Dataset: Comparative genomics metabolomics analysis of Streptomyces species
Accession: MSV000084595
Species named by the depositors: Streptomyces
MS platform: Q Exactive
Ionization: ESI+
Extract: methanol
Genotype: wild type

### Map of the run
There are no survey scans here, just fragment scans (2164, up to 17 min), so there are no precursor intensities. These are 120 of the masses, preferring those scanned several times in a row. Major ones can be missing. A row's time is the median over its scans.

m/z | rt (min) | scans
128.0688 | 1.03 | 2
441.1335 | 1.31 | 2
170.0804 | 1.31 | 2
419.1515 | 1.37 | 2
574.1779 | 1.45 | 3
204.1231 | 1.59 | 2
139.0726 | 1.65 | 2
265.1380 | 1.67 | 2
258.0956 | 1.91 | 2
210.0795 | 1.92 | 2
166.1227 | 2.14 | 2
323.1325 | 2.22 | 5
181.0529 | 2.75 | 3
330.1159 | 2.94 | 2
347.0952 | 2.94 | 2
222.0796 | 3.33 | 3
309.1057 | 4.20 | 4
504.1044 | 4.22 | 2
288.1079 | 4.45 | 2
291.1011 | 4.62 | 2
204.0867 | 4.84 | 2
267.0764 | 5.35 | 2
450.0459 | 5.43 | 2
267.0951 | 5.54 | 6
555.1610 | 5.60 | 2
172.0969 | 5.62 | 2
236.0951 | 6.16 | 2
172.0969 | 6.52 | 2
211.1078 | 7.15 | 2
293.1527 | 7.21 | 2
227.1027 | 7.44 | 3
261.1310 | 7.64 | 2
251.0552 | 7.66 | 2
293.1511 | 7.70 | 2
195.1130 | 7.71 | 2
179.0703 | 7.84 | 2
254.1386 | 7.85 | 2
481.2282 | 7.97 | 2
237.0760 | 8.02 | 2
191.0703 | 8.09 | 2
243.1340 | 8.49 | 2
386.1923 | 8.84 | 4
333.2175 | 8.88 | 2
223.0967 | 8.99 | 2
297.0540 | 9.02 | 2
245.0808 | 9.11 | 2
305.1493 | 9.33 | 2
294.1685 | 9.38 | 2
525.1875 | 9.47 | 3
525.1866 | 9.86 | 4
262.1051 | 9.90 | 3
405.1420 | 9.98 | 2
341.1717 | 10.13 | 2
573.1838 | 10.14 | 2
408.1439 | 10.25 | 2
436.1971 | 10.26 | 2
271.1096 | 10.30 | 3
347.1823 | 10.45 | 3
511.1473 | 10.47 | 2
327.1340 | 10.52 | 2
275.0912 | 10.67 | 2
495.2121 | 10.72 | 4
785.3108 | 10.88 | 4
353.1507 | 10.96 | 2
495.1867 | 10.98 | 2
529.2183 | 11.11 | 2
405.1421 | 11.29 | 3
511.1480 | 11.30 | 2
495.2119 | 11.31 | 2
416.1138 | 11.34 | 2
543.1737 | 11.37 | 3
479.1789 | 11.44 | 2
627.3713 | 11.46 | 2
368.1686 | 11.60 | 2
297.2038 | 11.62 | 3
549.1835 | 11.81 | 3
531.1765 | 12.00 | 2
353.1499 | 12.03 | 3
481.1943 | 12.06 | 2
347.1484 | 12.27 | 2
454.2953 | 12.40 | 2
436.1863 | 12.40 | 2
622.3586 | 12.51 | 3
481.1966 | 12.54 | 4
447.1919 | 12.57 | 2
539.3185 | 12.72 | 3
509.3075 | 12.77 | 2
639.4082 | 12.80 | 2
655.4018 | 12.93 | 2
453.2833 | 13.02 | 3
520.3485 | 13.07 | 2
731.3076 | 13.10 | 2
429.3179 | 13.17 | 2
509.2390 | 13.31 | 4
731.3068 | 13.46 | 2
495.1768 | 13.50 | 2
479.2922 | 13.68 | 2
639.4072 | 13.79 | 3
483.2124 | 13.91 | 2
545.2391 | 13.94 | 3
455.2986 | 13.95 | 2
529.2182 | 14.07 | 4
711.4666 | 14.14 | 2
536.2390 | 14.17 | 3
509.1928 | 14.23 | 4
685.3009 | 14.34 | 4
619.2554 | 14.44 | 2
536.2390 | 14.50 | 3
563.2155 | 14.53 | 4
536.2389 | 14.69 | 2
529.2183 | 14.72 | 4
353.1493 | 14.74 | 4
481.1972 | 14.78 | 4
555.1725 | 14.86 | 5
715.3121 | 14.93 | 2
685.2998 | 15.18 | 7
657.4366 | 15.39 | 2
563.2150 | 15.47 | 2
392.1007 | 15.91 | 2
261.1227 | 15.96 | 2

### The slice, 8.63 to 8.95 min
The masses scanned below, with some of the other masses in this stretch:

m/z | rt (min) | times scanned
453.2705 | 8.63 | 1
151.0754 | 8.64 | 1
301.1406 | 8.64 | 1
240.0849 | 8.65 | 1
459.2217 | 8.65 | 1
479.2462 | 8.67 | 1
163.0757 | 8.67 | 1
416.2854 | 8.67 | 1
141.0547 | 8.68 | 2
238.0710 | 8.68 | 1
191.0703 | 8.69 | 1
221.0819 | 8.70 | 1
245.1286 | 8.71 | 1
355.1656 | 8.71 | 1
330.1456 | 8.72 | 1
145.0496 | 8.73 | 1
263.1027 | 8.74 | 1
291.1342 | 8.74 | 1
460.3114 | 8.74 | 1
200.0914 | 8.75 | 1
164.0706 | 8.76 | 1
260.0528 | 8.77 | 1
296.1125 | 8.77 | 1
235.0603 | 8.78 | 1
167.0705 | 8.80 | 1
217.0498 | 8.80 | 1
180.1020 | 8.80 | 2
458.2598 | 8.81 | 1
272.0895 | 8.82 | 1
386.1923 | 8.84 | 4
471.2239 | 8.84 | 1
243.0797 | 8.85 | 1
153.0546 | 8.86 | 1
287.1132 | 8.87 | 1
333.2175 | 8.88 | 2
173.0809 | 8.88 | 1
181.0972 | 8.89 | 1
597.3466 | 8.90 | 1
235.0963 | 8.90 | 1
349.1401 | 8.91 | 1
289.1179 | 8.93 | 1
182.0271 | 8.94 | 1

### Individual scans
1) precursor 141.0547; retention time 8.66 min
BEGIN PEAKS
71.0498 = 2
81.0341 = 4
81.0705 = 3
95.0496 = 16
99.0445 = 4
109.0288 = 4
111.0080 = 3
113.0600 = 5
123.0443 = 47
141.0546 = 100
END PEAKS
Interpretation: C7H9O3+; most likely C7H8O3 as [M+H]+. No structure assigned.
Annotated peaks:
  141.0546 precursor
  123.0443 C7H7O2+ (H2O lost)
  113.0600 C6H9O2+ (CO lost)
  111.0080 C5H3O3+ (C2H6 lost)
  109.0288 C6H5O2+ (CH4O lost)
  99.0445 C5H7O2+ (C2H2O lost)
  95.0496 C6H7O+ (CH2O2 lost)
  81.0341 C5H5O+ (C2H4O2 lost)
  71.0498 C4H7O+ (C3H2O2 lost)

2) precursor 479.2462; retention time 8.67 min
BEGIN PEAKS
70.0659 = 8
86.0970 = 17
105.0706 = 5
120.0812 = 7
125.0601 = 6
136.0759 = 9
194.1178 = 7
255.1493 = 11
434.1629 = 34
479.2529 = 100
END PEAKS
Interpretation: Low-mass fragments fit 136.0759 C8H10NO+, 125.0601 C7H9O2+, 120.0812 C8H10N+, 105.0706 C8H9+, 86.0970 C5H12N+. No formula scored well. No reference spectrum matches.

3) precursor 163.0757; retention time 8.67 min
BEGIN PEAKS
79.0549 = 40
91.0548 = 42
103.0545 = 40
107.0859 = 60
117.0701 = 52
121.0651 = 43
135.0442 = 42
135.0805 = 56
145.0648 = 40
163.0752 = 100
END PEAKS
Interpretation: Best formula C10H10O2 as [M+H]+; not identified further.
Annotated peaks:
  163.0752 precursor
  145.0648 C10H9O+ (H2O lost)
  135.0805 C9H11O+ (CO lost)
  135.0442 C8H7O2+ (C2H4 lost)
  121.0651 C8H9O+ (C2H2O lost)
  117.0701 C9H9+ (CH2O2 lost)
  107.0859 C8H11+ (C2O2 lost)
  103.0545 C8H7+ (C2H4O2 lost)
  91.0548 C7H7+ (C3H4O2 lost)
  79.0549 C6H7+ (C4H4O2 lost)

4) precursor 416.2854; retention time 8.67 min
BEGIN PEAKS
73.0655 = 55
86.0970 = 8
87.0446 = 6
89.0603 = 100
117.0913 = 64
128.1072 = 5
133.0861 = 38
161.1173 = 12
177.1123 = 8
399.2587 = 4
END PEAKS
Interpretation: Likely 3,6,9,12,15,18,21,24-octaoxahexacosan-1-ol, CCOCCOCCOCCOCCOCCOCCOCCOCCO (C18H38O9, [M+NH4]+). Likely class: Organooxygen compounds.
Candidates for C18H38O9 [M+NH4]+, with the chance of each:
  0.74 3,6,9,12,15,18,21,24-octaoxahexacosan-1-ol, CCOCCOCCOCCOCCOCCOCCOCCOCCO
  0.26 not listed
Annotated peaks:
  177.1123 C8H17O4+
  161.1173 C8H17O3+ (piece *CCOCCOCCOCC)
  133.0861 C6H13O3+
  117.0913 C6H13O2+ (piece *CCOCCOCC)
  89.0603 C4H9O2+
  87.0446 C4H7O2+
  73.0655 C4H9O+ (piece *CCOCC)

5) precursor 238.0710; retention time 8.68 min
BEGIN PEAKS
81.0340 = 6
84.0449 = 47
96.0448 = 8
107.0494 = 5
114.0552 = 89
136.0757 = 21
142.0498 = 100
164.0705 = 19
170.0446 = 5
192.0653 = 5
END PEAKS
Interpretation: [M+H]+ of C11H11NO5; best candidate, uncertain: O=C(CN1C(=O)CCC1C(=O)O)c1ccco1. Likely class: Carboxylic acids and derivatives.
Candidates for C11H11NO5 [M+H]+, with the chance of each:
  0.67 O=C(CN1C(=O)CCC1C(=O)O)c1ccco1
  0.33 not listed
Annotated peaks:
  192.0653 C10H10NO3+ (CH2O2 lost)
  170.0446 C7H8NO4+ (C4H4O lost)
  164.0705 C9H10NO2+ (C2H2O3 lost)
  142.0498 C6H8NO3+ (C5H4O2 lost)
  136.0757 C8H10NO+
  114.0552 C5H8NO2+
  107.0494 C7H7O+
  96.0448 C5H6NO+
  84.0449 C4H6NO+
  81.0340 C5H5O+

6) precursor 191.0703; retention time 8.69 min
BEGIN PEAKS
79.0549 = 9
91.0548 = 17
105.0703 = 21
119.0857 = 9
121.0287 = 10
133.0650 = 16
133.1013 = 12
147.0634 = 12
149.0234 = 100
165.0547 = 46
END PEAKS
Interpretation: Ion formula C11H11O3+; adduct and structure open.
Candidates for C11H12O4 [M+H-H2O]+, with the chance of each:
  0.15 propyl 1,3-benzodioxole-5-carboxylate, CCCOC(=O)c1ccc2c(c1)OCO2
  0.85 not listed
Annotated peaks:
  165.0547 C9H9O3+ (C2H2 lost)
  149.0234 C8H5O3+ (C3H6 lost)
  133.0650 C9H9O+ (C2H2O2 lost)
  121.0287 C7H5O2+ (C4H6O lost)
  119.0857 C9H11+ (C2O3 lost)
  105.0703 C8H9+ (C3H2O3 lost)
  91.0548 C7H7+
  79.0549 C6H7+

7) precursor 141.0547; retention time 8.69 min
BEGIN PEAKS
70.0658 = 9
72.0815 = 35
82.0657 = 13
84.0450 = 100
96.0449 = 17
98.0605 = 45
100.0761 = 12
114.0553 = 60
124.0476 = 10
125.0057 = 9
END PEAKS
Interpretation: Ion formula C7H9O3+; adduct and structure open. A better scan would help confirm this. Some main peaks are unassigned, so the spectrum may be mixed.

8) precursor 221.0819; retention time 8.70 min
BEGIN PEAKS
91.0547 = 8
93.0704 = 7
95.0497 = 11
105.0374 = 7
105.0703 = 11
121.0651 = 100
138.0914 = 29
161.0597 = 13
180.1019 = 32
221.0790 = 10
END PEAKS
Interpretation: Ion formula C12H13O4+; adduct and structure open.
Annotated peaks:
  221.0790 precursor
  161.0597 C10H9O2+ (C2H4O2 lost)
  121.0651 C8H9O+
  105.0703 C8H9+
  95.0497 C6H7O+
  93.0704 C7H9+
  91.0547 C7H7+

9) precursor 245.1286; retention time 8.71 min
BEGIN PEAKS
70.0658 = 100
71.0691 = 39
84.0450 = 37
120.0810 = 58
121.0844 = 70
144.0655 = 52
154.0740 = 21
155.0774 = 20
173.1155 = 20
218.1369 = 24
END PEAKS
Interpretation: Likely cyclo(L-Phe-D-Pro), O=C1NC(Cc2ccccc2)C(=O)N2CCCC12 or a close isomer (C14H16N2O2, [M+H]+). Likely class: Carboxylic acids and derivatives.
Annotated peaks:
  154.0740 C7H10N2O2+•
  120.0810 C8H10N+
  84.0450 C4H6NO+
  70.0658 C4H8N+

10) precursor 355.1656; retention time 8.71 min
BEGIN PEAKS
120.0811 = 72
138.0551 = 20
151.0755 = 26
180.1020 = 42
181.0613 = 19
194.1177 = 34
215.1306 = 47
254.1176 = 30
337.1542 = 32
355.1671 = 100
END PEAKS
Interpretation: [M+H]+ of C20H22N2O4; best candidate, uncertain: Asperorydine H, CNc1cccc2c1C(=O)C1C3C(O)=C(C(C)=O)C(=O)N3C(C)(C)C1C2. A better scan would help confirm this.
Candidates for C20H22N2O4 [M+H]+, with the chance of each:
  0.56 Asperorydine H, CNc1cccc2c1C(=O)C1C3C(O)=C(C(C)=O)C(=O)N3C(C)(C)C1C2
  0.44 not listed
Annotated peaks:
  355.1671 precursor
  254.1176 C16H16NO2+
  215.1306 C14H17NO+•
  194.1177 C11H16NO2+
  181.0613 C8H9N2O3+
  180.1020 C10H14NO2+
  151.0755 C9H11O2+
  138.0551 C7H8NO2+
  120.0811 C8H10N+

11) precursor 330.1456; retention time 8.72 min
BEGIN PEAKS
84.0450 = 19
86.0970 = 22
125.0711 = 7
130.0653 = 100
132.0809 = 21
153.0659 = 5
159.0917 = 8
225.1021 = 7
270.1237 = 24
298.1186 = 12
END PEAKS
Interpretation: C17H20N3O4+; most likely C17H19N3O4 as [M+H]+. No structure assigned.
Annotated peaks:
  298.1186 C16H16N3O3+ (CH4O lost)
  270.1237 C15H16N3O2+ (C2H4O2 lost)
  225.1021 C14H13N2O+
  159.0917 C10H11N2+
  153.0659 C7H9N2O2+
  132.0809 C9H10N+
  130.0653 C9H8N+
  125.0711 C6H9N2O+
  86.0970 C5H12N+
  84.0450 C4H6NO+

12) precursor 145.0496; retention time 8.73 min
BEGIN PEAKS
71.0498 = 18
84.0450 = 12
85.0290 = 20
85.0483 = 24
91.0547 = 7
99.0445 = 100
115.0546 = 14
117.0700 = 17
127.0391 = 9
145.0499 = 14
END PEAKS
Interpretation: Ion formula C6H9O4+; adduct and structure open.
Annotated peaks:
  145.0499 precursor
  127.0391 C6H7O3+ (H2O lost)
  99.0445 C5H7O2+ (CH2O2 lost)
  85.0290 C4H5O2+ (C2H4O2 lost)
  71.0498 C4H7O+ (C2H2O3 lost)

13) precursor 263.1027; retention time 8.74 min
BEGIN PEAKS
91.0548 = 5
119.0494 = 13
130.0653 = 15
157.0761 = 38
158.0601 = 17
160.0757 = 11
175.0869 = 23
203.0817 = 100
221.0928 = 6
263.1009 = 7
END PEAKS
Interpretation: C13H15N2O4+; most likely C13H14N2O4 as [M+H]+. No structure assigned.
Annotated peaks:
  263.1009 precursor
  221.0928 C11H13N2O3+ (C2H2O lost)
  203.0817 C11H11N2O2+ (C2H4O2 lost)
  175.0869 C10H11N2O+ (C3H4O3 lost)
  160.0757 C10H10NO+
  158.0601 C10H8NO+
  157.0761 C10H9N2+
  130.0653 C9H8N+
  119.0494 C8H7O+
  91.0548 C7H7+

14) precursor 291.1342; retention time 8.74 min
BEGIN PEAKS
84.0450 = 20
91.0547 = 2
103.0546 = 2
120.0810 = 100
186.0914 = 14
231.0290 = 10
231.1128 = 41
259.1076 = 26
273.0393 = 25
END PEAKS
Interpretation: [M+H]+ of C15H18N2O4; a weak lead is COC(=O)CCC1NC(=O)C(Cc2ccccc2)NC1=O or something close to it. Likely class: Carboxylic acids and derivatives.
Annotated peaks:
  259.1076 C14H15N2O3+ (CH4O lost)
  231.1128 C13H15N2O2+ (C2H4O2 lost)
  186.0914 C12H12NO+
  120.0810 C8H10N+
  84.0450 C4H6NO+

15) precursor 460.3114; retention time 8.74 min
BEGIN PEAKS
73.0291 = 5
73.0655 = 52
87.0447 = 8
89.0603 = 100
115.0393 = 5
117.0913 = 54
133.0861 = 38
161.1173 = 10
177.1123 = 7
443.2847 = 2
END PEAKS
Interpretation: Likely PEG-10EO, CCOCCOCCOCCOCCOCCOCCOCCOCCOCCO (C20H42O10, [M+NH4]+). Likely class: Organooxygen compounds.
Candidates for C20H42O10 [M+NH4]+, with the chance of each:
  0.74 PEG-10EO, CCOCCOCCOCCOCCOCCOCCOCCOCCOCCO
  0.26 not listed
Annotated peaks:
  177.1123 C8H17O4+
  161.1173 C8H17O3+ (piece *CCOCCOCCOCC)
  133.0861 C6H13O3+
  117.0913 C6H13O2+ (piece *CCOCCOCC)
  115.0393 C5H7O3+
  89.0603 C4H9O2+
  87.0447 C4H7O2+
  73.0655 C4H9O+ (piece *CCOCC)
  73.0291 C3H5O2+

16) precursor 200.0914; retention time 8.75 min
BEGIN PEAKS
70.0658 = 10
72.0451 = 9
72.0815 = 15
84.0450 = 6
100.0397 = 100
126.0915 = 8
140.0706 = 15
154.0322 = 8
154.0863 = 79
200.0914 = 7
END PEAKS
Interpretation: Ion formula C9H14NO4+; adduct and structure open. Likely class: Carboxylic acids and derivatives.
Candidates for C9H15NO5 [M+H-H2O]+, with the chance of each:
  0.11 2-(3-carboxypropanoylamino)-3-methylbutanoic acid, CC(C)C(NC(=O)CCC(=O)O)C(=O)O
  0.05 N-(3-carboxypropanoyl)-norvaline, CCCC(NC(=O)CCC(=O)O)C(=O)O
  0.84 not listed
Annotated peaks:
  200.0914 precursor
  154.0863 C8H12NO2+ (CH2O2 lost)
  140.0706 C7H10NO2+ (C2H4O2 lost)
  126.0915 C7H12NO+ (C2H2O3 lost)
  100.0397 C4H6NO2+
  84.0450 C4H6NO+
  72.0815 C4H10N+
  72.0451 C3H6NO+
  70.0658 C4H8N+

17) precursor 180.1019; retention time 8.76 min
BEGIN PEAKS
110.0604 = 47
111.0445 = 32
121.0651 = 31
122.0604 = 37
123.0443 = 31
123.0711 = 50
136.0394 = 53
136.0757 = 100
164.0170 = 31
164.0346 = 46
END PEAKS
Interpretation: C10H14NO2+; most likely C10H13NO2 as [M+H]+. No structure assigned.
Annotated peaks:
  136.0757 C8H10NO+ (C2H4O lost)
  136.0394 C7H6NO2+ (C3H8 lost)
  123.0443 C7H7O2+ (C3H7N lost)
  122.0604 C7H8NO+ (C3H6O lost)
  121.0651 C8H9O+ (C2H5NO lost)
  111.0445 C6H7O2+ (C4H7N lost)
  110.0604 C6H8NO+ (C4H6O lost)

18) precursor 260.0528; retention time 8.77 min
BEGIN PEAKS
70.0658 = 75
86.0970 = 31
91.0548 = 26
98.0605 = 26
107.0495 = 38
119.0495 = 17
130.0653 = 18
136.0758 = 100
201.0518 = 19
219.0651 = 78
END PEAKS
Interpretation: Ion formula probably C11H11NNaO5+. This ion alone may not settle the call.
Annotated peaks:
  201.0518 C10H10NaO3+ (CHNO2 lost)
  136.0758 C8H10NO+
  130.0653 C9H8N+
  119.0495 C8H7O+
  107.0495 C7H7O+
  98.0605 C5H8NO+
  91.0548 C7H7+
  70.0658 C4H8N+

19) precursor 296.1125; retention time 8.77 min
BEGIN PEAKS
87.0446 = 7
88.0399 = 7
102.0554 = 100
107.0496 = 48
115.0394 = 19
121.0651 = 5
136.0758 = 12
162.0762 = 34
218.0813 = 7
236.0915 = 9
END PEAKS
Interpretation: C14H18NO6+; most likely C14H17NO6 as [M+H]+. No structure assigned.
Annotated peaks:
  236.0915 C12H14NO4+ (C2H4O2 lost)
  218.0813 C12H12NO3+ (C2H6O3 lost)
  162.0762 C6H12NO4+
  136.0758 C8H10NO+
  121.0651 C8H9O+
  115.0394 C5H7O3+
  107.0496 C7H7O+
  102.0554 C4H8NO2+
  88.0399 C3H6NO2+
  87.0446 C4H7O2+

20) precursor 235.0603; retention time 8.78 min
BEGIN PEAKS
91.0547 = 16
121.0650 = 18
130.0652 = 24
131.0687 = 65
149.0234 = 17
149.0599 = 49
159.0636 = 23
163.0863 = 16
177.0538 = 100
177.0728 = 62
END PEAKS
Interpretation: Mass differences fit C3H2O3 to 149.0599. Low-mass fragments fit 149.0234 C8H5O3+, 130.0652 C9H8N+, 121.0650 C8H9O+, 91.0547 C7H7+. No formula scored well. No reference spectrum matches.

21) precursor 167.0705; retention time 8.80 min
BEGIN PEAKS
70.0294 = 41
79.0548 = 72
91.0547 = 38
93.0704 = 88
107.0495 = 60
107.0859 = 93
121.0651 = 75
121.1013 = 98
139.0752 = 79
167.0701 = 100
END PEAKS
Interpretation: Mass differences fit CO to 139.0752, CH2O2 to 121.0651, C2H4O2 to 107.0495, C2H2O3 to 93.0704. Low-mass fragments fit 121.0651 C8H9O+, 107.0859 C8H11+, 107.0495 C7H7O+, 93.0704 C7H9+, 91.0547 C7H7+, 79.0548 C6H7+. No formula scored well. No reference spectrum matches.

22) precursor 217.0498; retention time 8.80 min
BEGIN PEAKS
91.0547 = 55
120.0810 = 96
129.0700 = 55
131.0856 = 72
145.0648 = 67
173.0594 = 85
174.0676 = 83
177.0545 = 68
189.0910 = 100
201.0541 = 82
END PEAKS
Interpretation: Mass differences fit CO2 to 173.0594. Low-mass fragments fit 145.0648 C10H9O+, 129.0700 C10H9+, 91.0547 C7H7+. No formula scored well. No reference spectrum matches.

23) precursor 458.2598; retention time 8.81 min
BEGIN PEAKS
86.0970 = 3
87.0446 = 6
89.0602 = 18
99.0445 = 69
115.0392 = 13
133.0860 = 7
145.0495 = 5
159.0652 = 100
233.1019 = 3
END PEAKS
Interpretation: C19H40NO11+; most likely C19H36O11 as [M+NH4]+. No structure assigned. Likely class: Carboxylic acids and derivatives.
Annotated peaks:
  159.0652 C7H11O4+
  145.0495 C6H9O4+
  133.0860 C6H13O3+
  115.0392 C5H7O3+
  99.0445 C5H7O2+
  89.0602 C4H9O2+
  87.0446 C4H7O2+

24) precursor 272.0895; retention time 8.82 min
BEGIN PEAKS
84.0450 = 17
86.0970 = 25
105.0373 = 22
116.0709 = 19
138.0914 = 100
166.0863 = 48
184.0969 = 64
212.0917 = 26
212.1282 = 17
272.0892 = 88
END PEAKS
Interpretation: Low-mass fragments fit 138.0914 C8H12NO+, 116.0709 C5H10NO2+, 86.0970 C5H12N+, 84.0450 C4H6NO+. Tentative formulas, best first: C13H15NNaO4+, score 0.13. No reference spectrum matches.

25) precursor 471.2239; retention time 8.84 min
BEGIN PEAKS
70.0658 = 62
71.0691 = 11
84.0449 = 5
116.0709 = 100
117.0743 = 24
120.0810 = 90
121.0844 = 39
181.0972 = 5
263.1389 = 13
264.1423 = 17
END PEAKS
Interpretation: C24H31N4O6+; most likely C24H30N4O6 as [M+H]+. No structure assigned.
Annotated peaks:
  263.1389 C14H19N2O3+
  181.0972 C9H13N2O2+
  120.0810 C8H10N+
  116.0709 C5H10NO2+
  84.0449 C4H6NO+
  70.0658 C4H8N+

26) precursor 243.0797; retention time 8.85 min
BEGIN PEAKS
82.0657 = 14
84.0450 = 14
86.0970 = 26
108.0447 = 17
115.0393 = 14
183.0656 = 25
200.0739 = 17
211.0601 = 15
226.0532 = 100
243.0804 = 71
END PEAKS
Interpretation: Formula only (level 4): C10H14N2O3S, [M+H]+.
Annotated peaks:
  243.0804 precursor
  226.0532 C10H12NO3S+ (NH3 lost)
  200.0739 C9H14NO2S+ (HNCO lost)
  115.0393 C5H7O3+
  108.0447 C6H6NO+
  86.0970 C5H12N+
  84.0450 C4H6NO+
  82.0657 C5H8N+

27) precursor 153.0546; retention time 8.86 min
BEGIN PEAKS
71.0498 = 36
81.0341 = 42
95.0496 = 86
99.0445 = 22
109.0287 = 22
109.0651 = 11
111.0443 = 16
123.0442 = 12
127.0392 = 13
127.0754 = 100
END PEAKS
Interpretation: Ion formula C8H9O3+; adduct and structure open.
Annotated peaks:
  127.0392 C6H7O3+ (C2H2 lost)
  123.0442 C7H7O2+ (CH2O lost)
  111.0443 C6H7O2+ (C2H2O lost)
  109.0651 C7H9O+ (CO2 lost)
  109.0287 C6H5O2+ (C2H4O lost)
  99.0445 C5H7O2+ (C3H2O lost)
  95.0496 C6H7O+ (C2H2O2 lost)
  81.0341 C5H5O+ (C3H4O2 lost)
  71.0498 C4H7O+ (C4H2O2 lost)

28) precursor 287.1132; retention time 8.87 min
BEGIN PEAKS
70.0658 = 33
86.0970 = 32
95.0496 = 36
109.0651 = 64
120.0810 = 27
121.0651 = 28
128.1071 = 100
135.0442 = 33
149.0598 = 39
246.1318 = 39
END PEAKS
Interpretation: Tentative formulas, best first: C14H15N4O3+, score 0.52. If right, neutral C14H14N4O3, [M+H]+. If C14H15N4O3+: fragments: 149.0598 C9H9O2+, 135.0442 C8H7O2+, 121.0651 C8H9O+, 120.0810 C8H10N+, 109.0651 C7H9O+, 95.0496 C6H7O+, 70.0658 C4H8N+. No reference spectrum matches.

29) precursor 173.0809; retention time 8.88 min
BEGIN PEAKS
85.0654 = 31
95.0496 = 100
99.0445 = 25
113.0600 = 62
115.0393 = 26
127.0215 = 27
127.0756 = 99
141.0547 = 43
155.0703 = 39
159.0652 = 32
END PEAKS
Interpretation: Level 4: C8H13O4+.
Annotated peaks:
  159.0652 C7H11O4+ (CH2 lost)
  155.0703 C8H11O3+ (H2O lost)
  141.0547 C7H9O3+ (CH4O lost)
  127.0756 C7H11O2+ (CH2O2 lost)
  115.0393 C5H7O3+ (C3H6O lost)
  113.0600 C6H9O2+ (C2H4O2 lost)
  99.0445 C5H7O2+ (C3H6O2 lost)
  95.0496 C6H7O+ (C2H6O3 lost)
  85.0654 C5H9O+ (C3H4O3 lost)

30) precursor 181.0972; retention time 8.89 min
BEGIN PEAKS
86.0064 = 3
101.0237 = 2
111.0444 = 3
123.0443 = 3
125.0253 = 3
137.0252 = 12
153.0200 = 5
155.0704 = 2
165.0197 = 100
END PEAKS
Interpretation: Ion formula probably C9H13N2O2+. A better scan would help confirm this. Some main peaks are unassigned, so the spectrum may be mixed.

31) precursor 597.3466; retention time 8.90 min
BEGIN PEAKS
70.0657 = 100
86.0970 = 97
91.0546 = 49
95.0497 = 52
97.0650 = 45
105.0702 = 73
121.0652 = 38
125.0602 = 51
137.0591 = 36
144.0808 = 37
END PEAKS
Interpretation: Low-mass fragments fit 144.0808 C10H10N+, 125.0602 C7H9O2+, 121.0652 C8H9O+, 105.0702 C8H9+, 97.0650 C6H9O+, 95.0497 C6H7O+, 91.0546 C7H7+, 86.0970 C5H12N+, 70.0657 C4H8N+. No formula scored well. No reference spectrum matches.

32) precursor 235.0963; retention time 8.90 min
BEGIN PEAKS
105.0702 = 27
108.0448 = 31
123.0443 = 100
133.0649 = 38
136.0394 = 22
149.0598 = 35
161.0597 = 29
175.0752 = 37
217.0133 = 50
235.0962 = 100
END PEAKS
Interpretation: Ion formula C13H15O4+; adduct and structure open.
Annotated peaks:
  235.0962 precursor
  175.0752 C11H11O2+ (C2H4O2 lost)
  161.0597 C10H9O2+ (C3H6O2 lost)
  149.0598 C9H9O2+ (C4H6O2 lost)
  133.0649 C9H9O+
  123.0443 C7H7O2+
  105.0702 C8H9+

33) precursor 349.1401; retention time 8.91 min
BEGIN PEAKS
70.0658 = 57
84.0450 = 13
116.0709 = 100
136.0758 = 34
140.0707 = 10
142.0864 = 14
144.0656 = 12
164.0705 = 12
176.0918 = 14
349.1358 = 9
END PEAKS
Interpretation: C17H21N2O6+; most likely C17H20N2O6 as [M+H]+. No structure assigned.
Annotated peaks:
  176.0918 C7H14NO4+
  164.0705 C9H10NO2+
  144.0656 C6H10NO3+
  142.0864 C7H12NO2+
  140.0707 C7H10NO2+
  136.0758 C8H10NO+
  116.0709 C5H10NO2+
  84.0450 C4H6NO+
  70.0658 C4H8N+

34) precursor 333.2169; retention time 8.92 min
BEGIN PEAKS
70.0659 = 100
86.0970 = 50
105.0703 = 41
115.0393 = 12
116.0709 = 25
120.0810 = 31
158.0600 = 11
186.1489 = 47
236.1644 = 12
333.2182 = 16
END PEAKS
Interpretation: Low-mass fragments fit 158.0600 C10H8NO+, 120.0810 C8H10N+, 116.0709 C5H10NO2+, 115.0393 C5H7O3+, 105.0703 C8H9+, 86.0970 C5H12N+. No formula scored well. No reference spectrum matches.

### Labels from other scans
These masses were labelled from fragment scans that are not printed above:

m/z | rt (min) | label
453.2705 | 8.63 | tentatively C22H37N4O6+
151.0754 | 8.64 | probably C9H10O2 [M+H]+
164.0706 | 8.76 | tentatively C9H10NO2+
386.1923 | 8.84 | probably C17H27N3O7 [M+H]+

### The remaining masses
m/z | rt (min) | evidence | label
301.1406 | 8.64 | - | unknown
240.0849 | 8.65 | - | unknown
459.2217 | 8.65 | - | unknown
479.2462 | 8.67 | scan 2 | unknown
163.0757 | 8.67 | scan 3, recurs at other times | probably C10H10O2 [M+H]+ (perhaps background, or a peak's tail)
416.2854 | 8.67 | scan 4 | likely 3,6,9,12,15,18,21,24-octaoxahexacosan-1-ol, C18H38O9 [M+NH4]+, usually a lab contaminant
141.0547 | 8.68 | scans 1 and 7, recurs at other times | probably C7H8O3 [M+H]+ (perhaps background, or a peak's tail)
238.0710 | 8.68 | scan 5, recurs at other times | tentatively O=C(CN1C(=O)CCC1C(=O)O)c1ccco1, C11H11NO5 [M+H]+ (perhaps background, or a peak's tail)
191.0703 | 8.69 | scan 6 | C11H11O3+
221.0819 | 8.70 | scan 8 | C12H13O4+
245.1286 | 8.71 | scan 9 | likely cyclo(L-Phe-D-Pro) or an isomer, C14H16N2O2 [M+H]+
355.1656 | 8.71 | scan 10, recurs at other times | tentatively Asperorydine H, C20H22N2O4 [M+H]+ (perhaps background, or a peak's tail)
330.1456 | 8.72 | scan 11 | probably C17H19N3O4 [M+H]+
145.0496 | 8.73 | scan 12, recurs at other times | C6H9O4+ (perhaps background, or a peak's tail)
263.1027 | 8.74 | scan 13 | probably C13H14N2O4 [M+H]+
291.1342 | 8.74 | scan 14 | tentatively COC(=O)CCC1NC(=O)C(Cc2ccccc2)NC1=O or an isomer, C15H18N2O4 [M+H]+
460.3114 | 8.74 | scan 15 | likely PEG-10EO, C20H42O10 [M+NH4]+, usually a lab contaminant
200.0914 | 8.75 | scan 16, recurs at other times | C9H14NO4+ (perhaps background, or a peak's tail)
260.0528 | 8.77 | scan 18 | tentatively C11H11NNaO5+
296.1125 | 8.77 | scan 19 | probably C14H17NO6 [M+H]+
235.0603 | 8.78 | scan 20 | unknown
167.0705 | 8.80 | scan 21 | unknown
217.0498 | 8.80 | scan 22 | unknown
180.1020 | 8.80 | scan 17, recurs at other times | probably C10H13NO2 [M+H]+ (perhaps background, or a peak's tail)
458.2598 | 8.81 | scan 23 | probably C19H36O11 [M+NH4]+
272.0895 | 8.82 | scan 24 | unknown
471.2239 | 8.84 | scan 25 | probably C24H30N4O6 [M+H]+
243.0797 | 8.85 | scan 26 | probably C10H14N2O3S [M+H]+
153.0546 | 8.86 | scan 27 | C8H9O3+
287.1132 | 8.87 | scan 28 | unknown
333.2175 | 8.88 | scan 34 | unknown
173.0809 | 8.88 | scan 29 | C8H13O4+
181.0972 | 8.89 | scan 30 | tentatively C9H13N2O2+ (the spectrum may be mixed)
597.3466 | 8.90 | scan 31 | unknown
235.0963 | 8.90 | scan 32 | C13H15O4+
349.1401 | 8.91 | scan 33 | probably C17H20N2O6 [M+H]+
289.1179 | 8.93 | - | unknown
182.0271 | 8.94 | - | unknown